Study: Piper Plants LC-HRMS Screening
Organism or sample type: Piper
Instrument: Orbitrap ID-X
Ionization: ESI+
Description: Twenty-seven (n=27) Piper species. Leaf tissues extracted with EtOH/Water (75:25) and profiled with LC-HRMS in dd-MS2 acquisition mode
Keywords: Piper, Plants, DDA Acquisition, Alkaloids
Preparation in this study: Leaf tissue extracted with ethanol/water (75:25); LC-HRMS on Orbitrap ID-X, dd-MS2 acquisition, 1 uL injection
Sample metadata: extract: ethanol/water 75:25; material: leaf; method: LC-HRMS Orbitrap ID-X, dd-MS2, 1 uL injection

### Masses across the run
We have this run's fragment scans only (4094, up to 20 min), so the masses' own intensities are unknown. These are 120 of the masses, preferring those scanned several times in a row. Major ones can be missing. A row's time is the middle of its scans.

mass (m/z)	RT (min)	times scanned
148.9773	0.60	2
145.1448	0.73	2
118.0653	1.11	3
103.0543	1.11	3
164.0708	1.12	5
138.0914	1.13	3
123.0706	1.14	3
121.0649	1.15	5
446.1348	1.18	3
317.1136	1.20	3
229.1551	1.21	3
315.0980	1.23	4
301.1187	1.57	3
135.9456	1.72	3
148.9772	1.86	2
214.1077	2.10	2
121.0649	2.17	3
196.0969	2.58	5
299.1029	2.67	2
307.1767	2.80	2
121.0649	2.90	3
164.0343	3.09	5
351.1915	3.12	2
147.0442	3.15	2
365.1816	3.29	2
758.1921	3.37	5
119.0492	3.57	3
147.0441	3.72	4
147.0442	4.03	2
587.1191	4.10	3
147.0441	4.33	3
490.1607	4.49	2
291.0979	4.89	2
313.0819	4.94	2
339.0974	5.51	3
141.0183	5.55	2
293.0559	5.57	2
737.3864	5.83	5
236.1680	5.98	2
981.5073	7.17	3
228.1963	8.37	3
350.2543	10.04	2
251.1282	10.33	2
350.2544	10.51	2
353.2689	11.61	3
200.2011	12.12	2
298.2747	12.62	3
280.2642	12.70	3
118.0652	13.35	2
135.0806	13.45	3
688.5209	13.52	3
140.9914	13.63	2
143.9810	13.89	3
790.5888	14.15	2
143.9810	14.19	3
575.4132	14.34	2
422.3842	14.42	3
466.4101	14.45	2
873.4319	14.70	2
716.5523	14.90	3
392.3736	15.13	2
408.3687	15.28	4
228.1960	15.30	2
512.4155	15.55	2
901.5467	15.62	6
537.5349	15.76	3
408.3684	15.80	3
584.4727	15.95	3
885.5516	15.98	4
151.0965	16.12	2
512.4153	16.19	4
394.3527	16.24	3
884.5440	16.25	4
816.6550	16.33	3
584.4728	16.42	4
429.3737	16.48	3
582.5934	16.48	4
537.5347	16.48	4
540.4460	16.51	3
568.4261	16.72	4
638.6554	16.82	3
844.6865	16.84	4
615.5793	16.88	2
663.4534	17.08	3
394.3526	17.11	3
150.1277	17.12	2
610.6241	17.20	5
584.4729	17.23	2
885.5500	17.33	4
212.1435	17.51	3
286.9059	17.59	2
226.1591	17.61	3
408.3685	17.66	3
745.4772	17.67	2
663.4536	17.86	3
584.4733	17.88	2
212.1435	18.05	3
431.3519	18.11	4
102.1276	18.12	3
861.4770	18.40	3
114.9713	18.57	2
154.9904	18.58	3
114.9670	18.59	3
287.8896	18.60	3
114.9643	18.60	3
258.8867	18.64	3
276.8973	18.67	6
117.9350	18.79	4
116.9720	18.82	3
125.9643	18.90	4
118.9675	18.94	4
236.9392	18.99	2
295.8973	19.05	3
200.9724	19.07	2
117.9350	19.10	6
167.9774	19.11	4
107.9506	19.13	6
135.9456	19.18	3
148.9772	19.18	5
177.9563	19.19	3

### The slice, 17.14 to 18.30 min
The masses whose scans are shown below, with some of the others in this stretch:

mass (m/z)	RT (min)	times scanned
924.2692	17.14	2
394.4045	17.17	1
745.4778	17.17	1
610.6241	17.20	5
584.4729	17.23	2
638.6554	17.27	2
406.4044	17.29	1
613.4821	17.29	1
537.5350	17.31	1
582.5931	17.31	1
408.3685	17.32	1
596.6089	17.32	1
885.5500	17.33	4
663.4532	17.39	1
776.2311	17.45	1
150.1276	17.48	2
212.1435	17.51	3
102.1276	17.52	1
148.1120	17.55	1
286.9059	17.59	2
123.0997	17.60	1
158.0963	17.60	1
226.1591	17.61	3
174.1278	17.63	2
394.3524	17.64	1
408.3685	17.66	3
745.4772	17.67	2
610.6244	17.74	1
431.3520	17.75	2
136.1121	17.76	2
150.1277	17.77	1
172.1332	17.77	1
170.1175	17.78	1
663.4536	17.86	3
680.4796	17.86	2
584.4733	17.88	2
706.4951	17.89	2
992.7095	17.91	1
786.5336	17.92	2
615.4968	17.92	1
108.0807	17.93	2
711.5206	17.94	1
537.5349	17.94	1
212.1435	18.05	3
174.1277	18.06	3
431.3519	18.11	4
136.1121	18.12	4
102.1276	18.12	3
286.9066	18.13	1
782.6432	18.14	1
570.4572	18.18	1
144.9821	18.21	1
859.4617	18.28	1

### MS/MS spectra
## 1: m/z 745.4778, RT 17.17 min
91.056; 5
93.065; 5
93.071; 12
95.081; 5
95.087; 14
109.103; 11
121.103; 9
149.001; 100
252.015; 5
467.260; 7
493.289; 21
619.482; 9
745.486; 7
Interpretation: Ion formula probably C41H71NaO8P+. Another ion of the same compound would help confirm this.
Peak assignments: 493.289 C22H47NaO8P+; 149.001 C4H6O4P+

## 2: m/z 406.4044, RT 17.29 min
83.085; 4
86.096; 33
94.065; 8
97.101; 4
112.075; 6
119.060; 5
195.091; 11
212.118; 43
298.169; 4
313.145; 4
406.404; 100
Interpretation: The ion is C27H52NO+. This scan alone may not settle the call.

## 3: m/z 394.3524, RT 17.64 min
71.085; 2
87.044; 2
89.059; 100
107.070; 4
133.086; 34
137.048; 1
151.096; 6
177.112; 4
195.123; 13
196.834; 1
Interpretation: C21H48NO5+; most likely C21H44O5 as [M+NH4]+. No structure assigned. Likely class: Organooxygen compounds.
Possible structures for C21H44O5 [M+NH4]+ (probability): 2-[2-[2-(2-tridecoxyethoxy)ethoxy]ethoxy]ethanol, CCCCCCCCCCCCCOCCOCCOCCOCCO 0.13; 2-[2-[2-(2-tridecan-7-yloxyethoxy)ethoxy]ethoxy]ethanol, CCCCCCC(CCCCCC)OCCOCCOCCOCCO 0.06; CCCCCCCCCCCC(C)OCCOCCOCCOCCO (in silico) 0.04; something else 0.77
Peak assignments: 195.123 C8H19O5+; 151.096 C6H15O4+

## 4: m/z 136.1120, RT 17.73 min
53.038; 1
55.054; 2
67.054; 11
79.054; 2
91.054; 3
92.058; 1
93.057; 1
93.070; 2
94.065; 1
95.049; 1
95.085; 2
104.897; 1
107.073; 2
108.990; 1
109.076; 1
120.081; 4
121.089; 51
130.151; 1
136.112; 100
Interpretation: The ion is C9H14N+.
Peak assignments: 136.112 C9H14N+ (precursor); 121.089 C8H11N+•; 120.081 C8H10N+; 93.070 C7H9+; 91.054 C7H7+; 67.054 C5H7+

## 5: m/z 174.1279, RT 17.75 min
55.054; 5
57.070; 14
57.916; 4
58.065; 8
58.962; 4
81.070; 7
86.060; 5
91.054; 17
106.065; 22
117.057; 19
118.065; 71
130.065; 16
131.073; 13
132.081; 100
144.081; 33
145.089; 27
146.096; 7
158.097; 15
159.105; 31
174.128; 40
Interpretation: C12H15N, seen as [M+H]+. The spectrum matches 2,2,4-Trimethyl-1,2-dihydroquinoline, CC1=CC(C)(C)Nc2ccccc21 (MSI level 2).
Peak assignments: 174.128 C12H16N+ (precursor); 159.105 C11H13N+•; 158.097 C11H12N+; 146.096 C10H12N+; 145.089 C10H11N+•; 144.081 C10H10N+; 132.081 C9H10N+; 131.073 C9H9N+•; 130.065 C9H8N+; 118.065 C8H8N+; 117.057 C8H7N+•; 106.065 C7H8N+; 91.054 C7H7+; 57.070 C4H9+

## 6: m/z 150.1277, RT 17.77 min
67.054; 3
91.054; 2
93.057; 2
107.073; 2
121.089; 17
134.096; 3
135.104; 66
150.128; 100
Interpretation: The ion is C10H16N+.
Peak assignments: 150.128 C10H16N+ (precursor); 135.104 C9H13N+•; 134.096 C9H12N+; 121.089 C8H11N+•; 67.054 C5H7+

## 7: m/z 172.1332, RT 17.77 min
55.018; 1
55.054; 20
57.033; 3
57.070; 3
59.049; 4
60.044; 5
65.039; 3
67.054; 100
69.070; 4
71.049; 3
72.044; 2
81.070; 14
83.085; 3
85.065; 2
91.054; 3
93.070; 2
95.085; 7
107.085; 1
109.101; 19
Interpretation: The ion is C9H18NO2+.
Peak assignments: 109.101 C8H13+; 95.085 C7H11+; 81.070 C6H9+; 67.054 C5H7+; 60.044 C2H6NO+; 59.049 C3H7O+; 55.054 C4H7+

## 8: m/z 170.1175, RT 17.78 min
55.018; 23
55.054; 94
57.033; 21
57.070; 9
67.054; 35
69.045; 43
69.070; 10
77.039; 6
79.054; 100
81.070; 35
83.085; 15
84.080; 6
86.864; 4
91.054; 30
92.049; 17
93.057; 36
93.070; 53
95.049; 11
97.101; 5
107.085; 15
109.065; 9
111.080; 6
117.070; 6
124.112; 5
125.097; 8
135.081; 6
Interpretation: The ion is C9H16NO2+.
Peak assignments: 135.081 C9H11O+; 125.097 C8H13O+; 124.112 C8H14N+; 117.070 C9H9+; 111.080 C7H11O+; 109.065 C7H9O+; 107.085 C8H11+; 97.101 C7H13+; 95.049 C6H7O+; 93.070 C7H9+; 93.057 C6H7N+•; 92.049 C6H6N+; 91.054 C7H7+; 84.080 C5H10N+; 83.085 C6H11+; 81.070 C6H9+; 79.054 C6H7+; 77.039 C6H5+; 69.070 C5H9+; 67.054 C5H7+; 57.070 C4H9+; 57.033 C3H5O+; 55.054 C4H7+; 55.018 C3H3O+

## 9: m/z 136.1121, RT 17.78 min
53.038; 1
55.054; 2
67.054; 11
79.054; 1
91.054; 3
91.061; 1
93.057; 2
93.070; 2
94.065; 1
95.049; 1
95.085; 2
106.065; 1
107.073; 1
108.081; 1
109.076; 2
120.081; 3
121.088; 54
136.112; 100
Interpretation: The ion is C9H14N+.
Peak assignments: 136.112 C9H14N+ (precursor); 121.088 C8H11N+•; 120.081 C8H10N+; 93.070 C7H9+; 91.054 C7H7+; 67.054 C5H7+; 55.054 C4H7+

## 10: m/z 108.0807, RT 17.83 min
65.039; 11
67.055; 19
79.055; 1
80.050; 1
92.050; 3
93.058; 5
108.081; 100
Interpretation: The ion is C7H10N+.
Peak assignments: 108.081 C7H10N+ (precursor); 93.058 C6H7N+•; 92.050 C6H6N+; 80.050 C5H6N+; 79.055 C6H7+; 67.055 C5H7+; 65.039 C5H5+

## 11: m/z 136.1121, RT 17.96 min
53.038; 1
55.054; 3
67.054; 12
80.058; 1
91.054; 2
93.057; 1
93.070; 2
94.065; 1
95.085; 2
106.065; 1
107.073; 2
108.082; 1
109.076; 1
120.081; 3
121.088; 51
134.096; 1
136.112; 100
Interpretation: The ion is C9H14N+.
Peak assignments: 136.112 C9H14N+ (precursor); 121.088 C8H11N+•; 120.081 C8H10N+; 93.070 C7H9+; 91.054 C7H7+; 67.054 C5H7+; 55.054 C4H7+

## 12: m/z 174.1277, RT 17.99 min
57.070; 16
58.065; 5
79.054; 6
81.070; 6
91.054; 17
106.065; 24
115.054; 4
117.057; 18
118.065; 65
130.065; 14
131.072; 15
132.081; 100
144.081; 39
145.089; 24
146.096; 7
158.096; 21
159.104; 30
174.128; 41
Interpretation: Neutral formula C12H15N ([M+H]+); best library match 2,2,4-Trimethyl-1,2-dihydroquinoline, SMILES CC1=CC(C)(C)Nc2ccccc21.
Peak assignments: 174.128 C12H16N+ (precursor); 159.104 C11H13N+•; 158.096 C11H12N+; 146.096 C10H12N+; 145.089 C10H11N+•; 144.081 C10H10N+; 132.081 C9H10N+; 131.072 C9H9N+•; 130.065 C9H8N+; 118.065 C8H8N+; 117.057 C8H7N+•; 115.054 C9H7+; 106.065 C7H8N+; 91.054 C7H7+; 79.054 C6H7+; 57.070 C4H9+

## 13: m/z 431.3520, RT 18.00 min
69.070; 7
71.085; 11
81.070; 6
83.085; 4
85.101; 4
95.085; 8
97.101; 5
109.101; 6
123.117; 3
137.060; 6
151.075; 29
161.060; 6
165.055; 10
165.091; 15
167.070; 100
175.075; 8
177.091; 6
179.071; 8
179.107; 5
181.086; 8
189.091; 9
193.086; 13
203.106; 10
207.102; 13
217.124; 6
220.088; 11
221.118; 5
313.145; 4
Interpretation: The ion is C28H47O3+.
Peak assignments: 207.102 C12H15O3+; 203.106 C13H15O2+; 193.086 C11H13O3+; 189.091 C12H13O2+; 181.086 C10H13O3+; 179.107 C11H15O2+; 179.071 C10H11O3+; 177.091 C11H13O2+; 175.075 C11H11O2+; 167.070 C9H11O3+; 165.091 C10H13O2+; 165.055 C9H9O3+; 161.060 C10H9O2+; 151.075 C9H11O2+; 137.060 C8H9O2+; 109.101 C8H13+; 97.101 C7H13+; 95.085 C7H11+; 81.070 C6H9+; 71.085 C5H11+; 69.070 C5H9+

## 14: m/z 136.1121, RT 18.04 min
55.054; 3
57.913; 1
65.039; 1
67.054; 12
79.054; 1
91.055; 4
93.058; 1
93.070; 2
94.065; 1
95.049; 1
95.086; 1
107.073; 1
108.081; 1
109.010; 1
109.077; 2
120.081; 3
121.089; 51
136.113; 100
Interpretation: The ion is C9H14N+.
Peak assignments: 136.113 C9H14N+ (precursor); 121.089 C8H11N+•; 120.081 C8H10N+; 93.070 C7H9+; 91.055 C7H7+; 67.054 C5H7+; 55.054 C4H7+

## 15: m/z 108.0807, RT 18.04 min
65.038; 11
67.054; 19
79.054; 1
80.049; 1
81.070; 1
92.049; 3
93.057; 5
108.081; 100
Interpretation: The ion is C7H10N+. Likely class: Pyridines and derivatives.
Peak assignments: 108.081 C7H10N+ (precursor); 93.057 C6H7N+•; 92.049 C6H6N+; 80.049 C5H6N+; 79.054 C6H7+; 67.054 C5H7+; 65.038 C5H5+

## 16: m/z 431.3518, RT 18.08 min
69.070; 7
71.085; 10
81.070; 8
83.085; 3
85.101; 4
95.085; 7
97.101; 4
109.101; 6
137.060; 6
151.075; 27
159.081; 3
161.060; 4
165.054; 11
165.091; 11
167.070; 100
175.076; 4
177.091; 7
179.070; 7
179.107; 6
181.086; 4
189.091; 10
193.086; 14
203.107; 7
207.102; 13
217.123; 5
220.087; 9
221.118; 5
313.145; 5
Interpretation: The ion is C28H47O3+.
Peak assignments: 221.118 C13H17O3+; 217.123 C14H17O2+; 207.102 C12H15O3+; 203.107 C13H15O2+; 193.086 C11H13O3+; 189.091 C12H13O2+; 181.086 C10H13O3+; 179.107 C11H15O2+; 179.070 C10H11O3+; 177.091 C11H13O2+; 167.070 C9H11O3+; 165.091 C10H13O2+; 165.054 C9H9O3+; 161.060 C10H9O2+; 151.075 C9H11O2+; 137.060 C8H9O2+; 109.101 C8H13+; 97.101 C7H13+; 95.085 C7H11+; 85.101 C6H13+; 81.070 C6H9+; 71.085 C5H11+; 69.070 C5H9+

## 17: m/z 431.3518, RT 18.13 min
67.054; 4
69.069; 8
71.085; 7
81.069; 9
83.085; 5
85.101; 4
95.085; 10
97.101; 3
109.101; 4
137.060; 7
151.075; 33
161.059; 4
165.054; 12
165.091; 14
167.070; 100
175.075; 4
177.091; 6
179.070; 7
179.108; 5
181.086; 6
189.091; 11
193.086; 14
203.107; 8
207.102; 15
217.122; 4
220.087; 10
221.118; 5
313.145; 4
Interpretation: The ion is C28H47O3+.
Peak assignments: 221.118 C13H17O3+; 217.122 C14H17O2+; 207.102 C12H15O3+; 203.107 C13H15O2+; 193.086 C11H13O3+; 189.091 C12H13O2+; 181.086 C10H13O3+; 179.070 C10H11O3+; 177.091 C11H13O2+; 167.070 C9H11O3+; 165.091 C10H13O2+; 165.054 C9H9O3+; 161.059 C10H9O2+; 151.075 C9H11O2+; 137.060 C8H9O2+; 109.101 C8H13+; 95.085 C7H11+; 85.101 C6H13+; 83.085 C6H11+; 81.069 C6H9+; 71.085 C5H11+; 69.069 C5H9+

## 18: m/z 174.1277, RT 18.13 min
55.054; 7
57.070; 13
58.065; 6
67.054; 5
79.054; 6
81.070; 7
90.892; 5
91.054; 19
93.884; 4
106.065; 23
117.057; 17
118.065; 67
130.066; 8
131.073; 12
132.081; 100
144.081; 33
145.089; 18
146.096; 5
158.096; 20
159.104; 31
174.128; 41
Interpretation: Putatively 2,2,4-Trimethyl-1,2-dihydroquinoline (C12H15N, [M+H]+): CC1=CC(C)(C)Nc2ccccc21. Belongs to Quinolines and derivatives.
Peak assignments: 174.128 C12H16N+ (precursor); 159.104 C11H13N+•; 158.096 C11H12N+; 146.096 C10H12N+; 145.089 C10H11N+•; 144.081 C10H10N+; 132.081 C9H10N+; 131.073 C9H9N+•; 130.066 C9H8N+; 118.065 C8H8N+; 117.057 C8H7N+•; 106.065 C7H8N+; 91.054 C7H7+; 79.054 C6H7+; 57.070 C4H9+

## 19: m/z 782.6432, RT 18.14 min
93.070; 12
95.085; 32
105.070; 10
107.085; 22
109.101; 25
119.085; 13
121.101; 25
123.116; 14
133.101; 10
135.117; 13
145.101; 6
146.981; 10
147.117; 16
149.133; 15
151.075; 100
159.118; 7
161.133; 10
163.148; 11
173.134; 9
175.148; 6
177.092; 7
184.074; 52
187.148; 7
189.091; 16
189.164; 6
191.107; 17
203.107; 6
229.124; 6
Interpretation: Low-mass fragments fit 163.148 C12H19+, 161.133 C12H17+, 151.075 C9H11O2+, 149.133 C11H17+, 147.117 C11H15+, 145.101 C11H13+, 135.117 C10H15+, 133.101 C10H13+, 123.116 C9H15+, 121.101 C9H13+, 119.085 C9H11+, 109.101 C8H13+, 107.085 C8H11+, 105.070 C8H9+, 95.085 C7H11+, 93.070 C7H9+. No formula scored well. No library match.

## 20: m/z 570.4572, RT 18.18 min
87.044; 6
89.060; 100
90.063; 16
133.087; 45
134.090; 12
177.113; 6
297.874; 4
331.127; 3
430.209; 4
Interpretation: Ion formula probably C29H64NO9+. The call may need more than this one scan.
Peak assignments: 177.113 C8H17O4+; 89.060 C4H9O2+; 87.044 C4H7O2+

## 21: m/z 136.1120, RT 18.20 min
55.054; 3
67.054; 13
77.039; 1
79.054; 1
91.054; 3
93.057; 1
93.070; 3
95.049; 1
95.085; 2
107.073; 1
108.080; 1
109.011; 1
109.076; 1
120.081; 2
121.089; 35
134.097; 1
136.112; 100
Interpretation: The ion is C9H14N+.
Peak assignments: 136.112 C9H14N+ (precursor); 121.089 C8H11N+•; 120.081 C8H10N+; 95.085 C7H11+; 93.070 C7H9+; 91.054 C7H7+; 67.054 C5H7+; 55.054 C4H7+

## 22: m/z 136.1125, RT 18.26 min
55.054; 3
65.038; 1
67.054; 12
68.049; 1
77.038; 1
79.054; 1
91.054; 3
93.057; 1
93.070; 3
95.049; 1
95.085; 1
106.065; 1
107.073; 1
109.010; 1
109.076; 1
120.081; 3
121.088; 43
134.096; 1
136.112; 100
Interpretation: The ion is C9H14N+.
Peak assignments: 136.112 C9H14N+ (precursor); 121.088 C8H11N+•; 120.081 C8H10N+; 93.070 C7H9+; 91.054 C7H7+; 67.054 C5H7+; 55.054 C4H7+

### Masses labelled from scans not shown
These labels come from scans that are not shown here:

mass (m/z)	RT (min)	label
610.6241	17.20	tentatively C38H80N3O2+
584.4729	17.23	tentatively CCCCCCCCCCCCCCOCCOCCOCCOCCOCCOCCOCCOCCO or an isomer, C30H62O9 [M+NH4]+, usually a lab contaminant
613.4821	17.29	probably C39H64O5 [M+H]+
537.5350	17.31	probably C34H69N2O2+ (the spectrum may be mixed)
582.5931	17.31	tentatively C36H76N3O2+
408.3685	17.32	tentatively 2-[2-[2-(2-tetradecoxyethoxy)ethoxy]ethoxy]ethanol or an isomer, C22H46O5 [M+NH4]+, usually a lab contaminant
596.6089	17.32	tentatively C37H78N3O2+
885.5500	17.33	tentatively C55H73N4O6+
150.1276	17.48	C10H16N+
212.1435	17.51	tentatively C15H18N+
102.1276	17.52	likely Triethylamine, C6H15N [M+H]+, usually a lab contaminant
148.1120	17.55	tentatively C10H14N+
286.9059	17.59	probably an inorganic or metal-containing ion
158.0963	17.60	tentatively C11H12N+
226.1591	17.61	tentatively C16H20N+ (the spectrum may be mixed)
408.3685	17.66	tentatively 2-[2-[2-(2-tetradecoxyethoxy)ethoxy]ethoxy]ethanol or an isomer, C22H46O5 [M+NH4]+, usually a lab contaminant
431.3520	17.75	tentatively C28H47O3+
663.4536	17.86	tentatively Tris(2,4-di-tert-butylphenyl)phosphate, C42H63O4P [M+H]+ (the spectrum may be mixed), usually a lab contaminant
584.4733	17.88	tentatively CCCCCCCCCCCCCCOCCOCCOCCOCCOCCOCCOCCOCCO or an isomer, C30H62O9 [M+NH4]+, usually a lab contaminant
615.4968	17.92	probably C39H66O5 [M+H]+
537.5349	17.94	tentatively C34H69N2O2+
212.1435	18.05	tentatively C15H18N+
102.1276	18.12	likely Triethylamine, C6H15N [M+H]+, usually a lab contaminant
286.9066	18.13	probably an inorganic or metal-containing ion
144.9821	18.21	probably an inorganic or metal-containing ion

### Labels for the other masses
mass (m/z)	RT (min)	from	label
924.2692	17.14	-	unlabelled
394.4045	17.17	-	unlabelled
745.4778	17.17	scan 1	tentatively C41H71NaO8P+
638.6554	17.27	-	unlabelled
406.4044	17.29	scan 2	probably C27H52NO+
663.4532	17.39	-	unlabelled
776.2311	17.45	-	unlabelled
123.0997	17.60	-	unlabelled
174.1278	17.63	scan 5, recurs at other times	putatively 2,2,4-Trimethyl-1,2-dihydroquinoline, C12H15N [M+H]+, usually a lab contaminant (perhaps background, or a peak's tail)
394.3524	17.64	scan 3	probably C21H44O5 [M+NH4]+
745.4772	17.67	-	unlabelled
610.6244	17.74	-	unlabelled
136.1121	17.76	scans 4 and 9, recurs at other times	C9H14N+ (perhaps background, or a peak's tail)
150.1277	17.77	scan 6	C10H16N+
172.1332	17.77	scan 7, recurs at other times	C9H18NO2+ (perhaps background, or a peak's tail)
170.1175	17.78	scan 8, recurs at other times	C9H16NO2+ (perhaps background, or a peak's tail)
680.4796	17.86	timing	probably [M+NH4]+ of the molecule that gives 663.4536 (tentatively Tris(2,4-di-tert-butylphenyl)phosphate), usually a lab contaminant
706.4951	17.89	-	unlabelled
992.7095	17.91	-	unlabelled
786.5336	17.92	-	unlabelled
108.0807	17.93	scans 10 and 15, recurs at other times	C7H10N+ (perhaps background, or a peak's tail)
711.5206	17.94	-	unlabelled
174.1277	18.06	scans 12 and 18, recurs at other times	putatively 2,2,4-Trimethyl-1,2-dihydroquinoline, C12H15N [M+H]+, usually a lab contaminant (perhaps background, or a peak's tail)
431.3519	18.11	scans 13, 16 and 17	C28H47O3+
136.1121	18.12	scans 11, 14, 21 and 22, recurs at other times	C9H14N+ (perhaps background, or a peak's tail)
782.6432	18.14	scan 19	unlabelled
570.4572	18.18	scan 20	tentatively C29H64NO9+
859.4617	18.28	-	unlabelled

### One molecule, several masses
- At 17.86 min, 2 masses probably come from one molecule, tentatively Tris(2,4-di-tert-butylphenyl)phosphate (C42H63O4P), usually a lab contaminant: 663.4536 [M+H]+ and 680.4796 [M+NH4]+.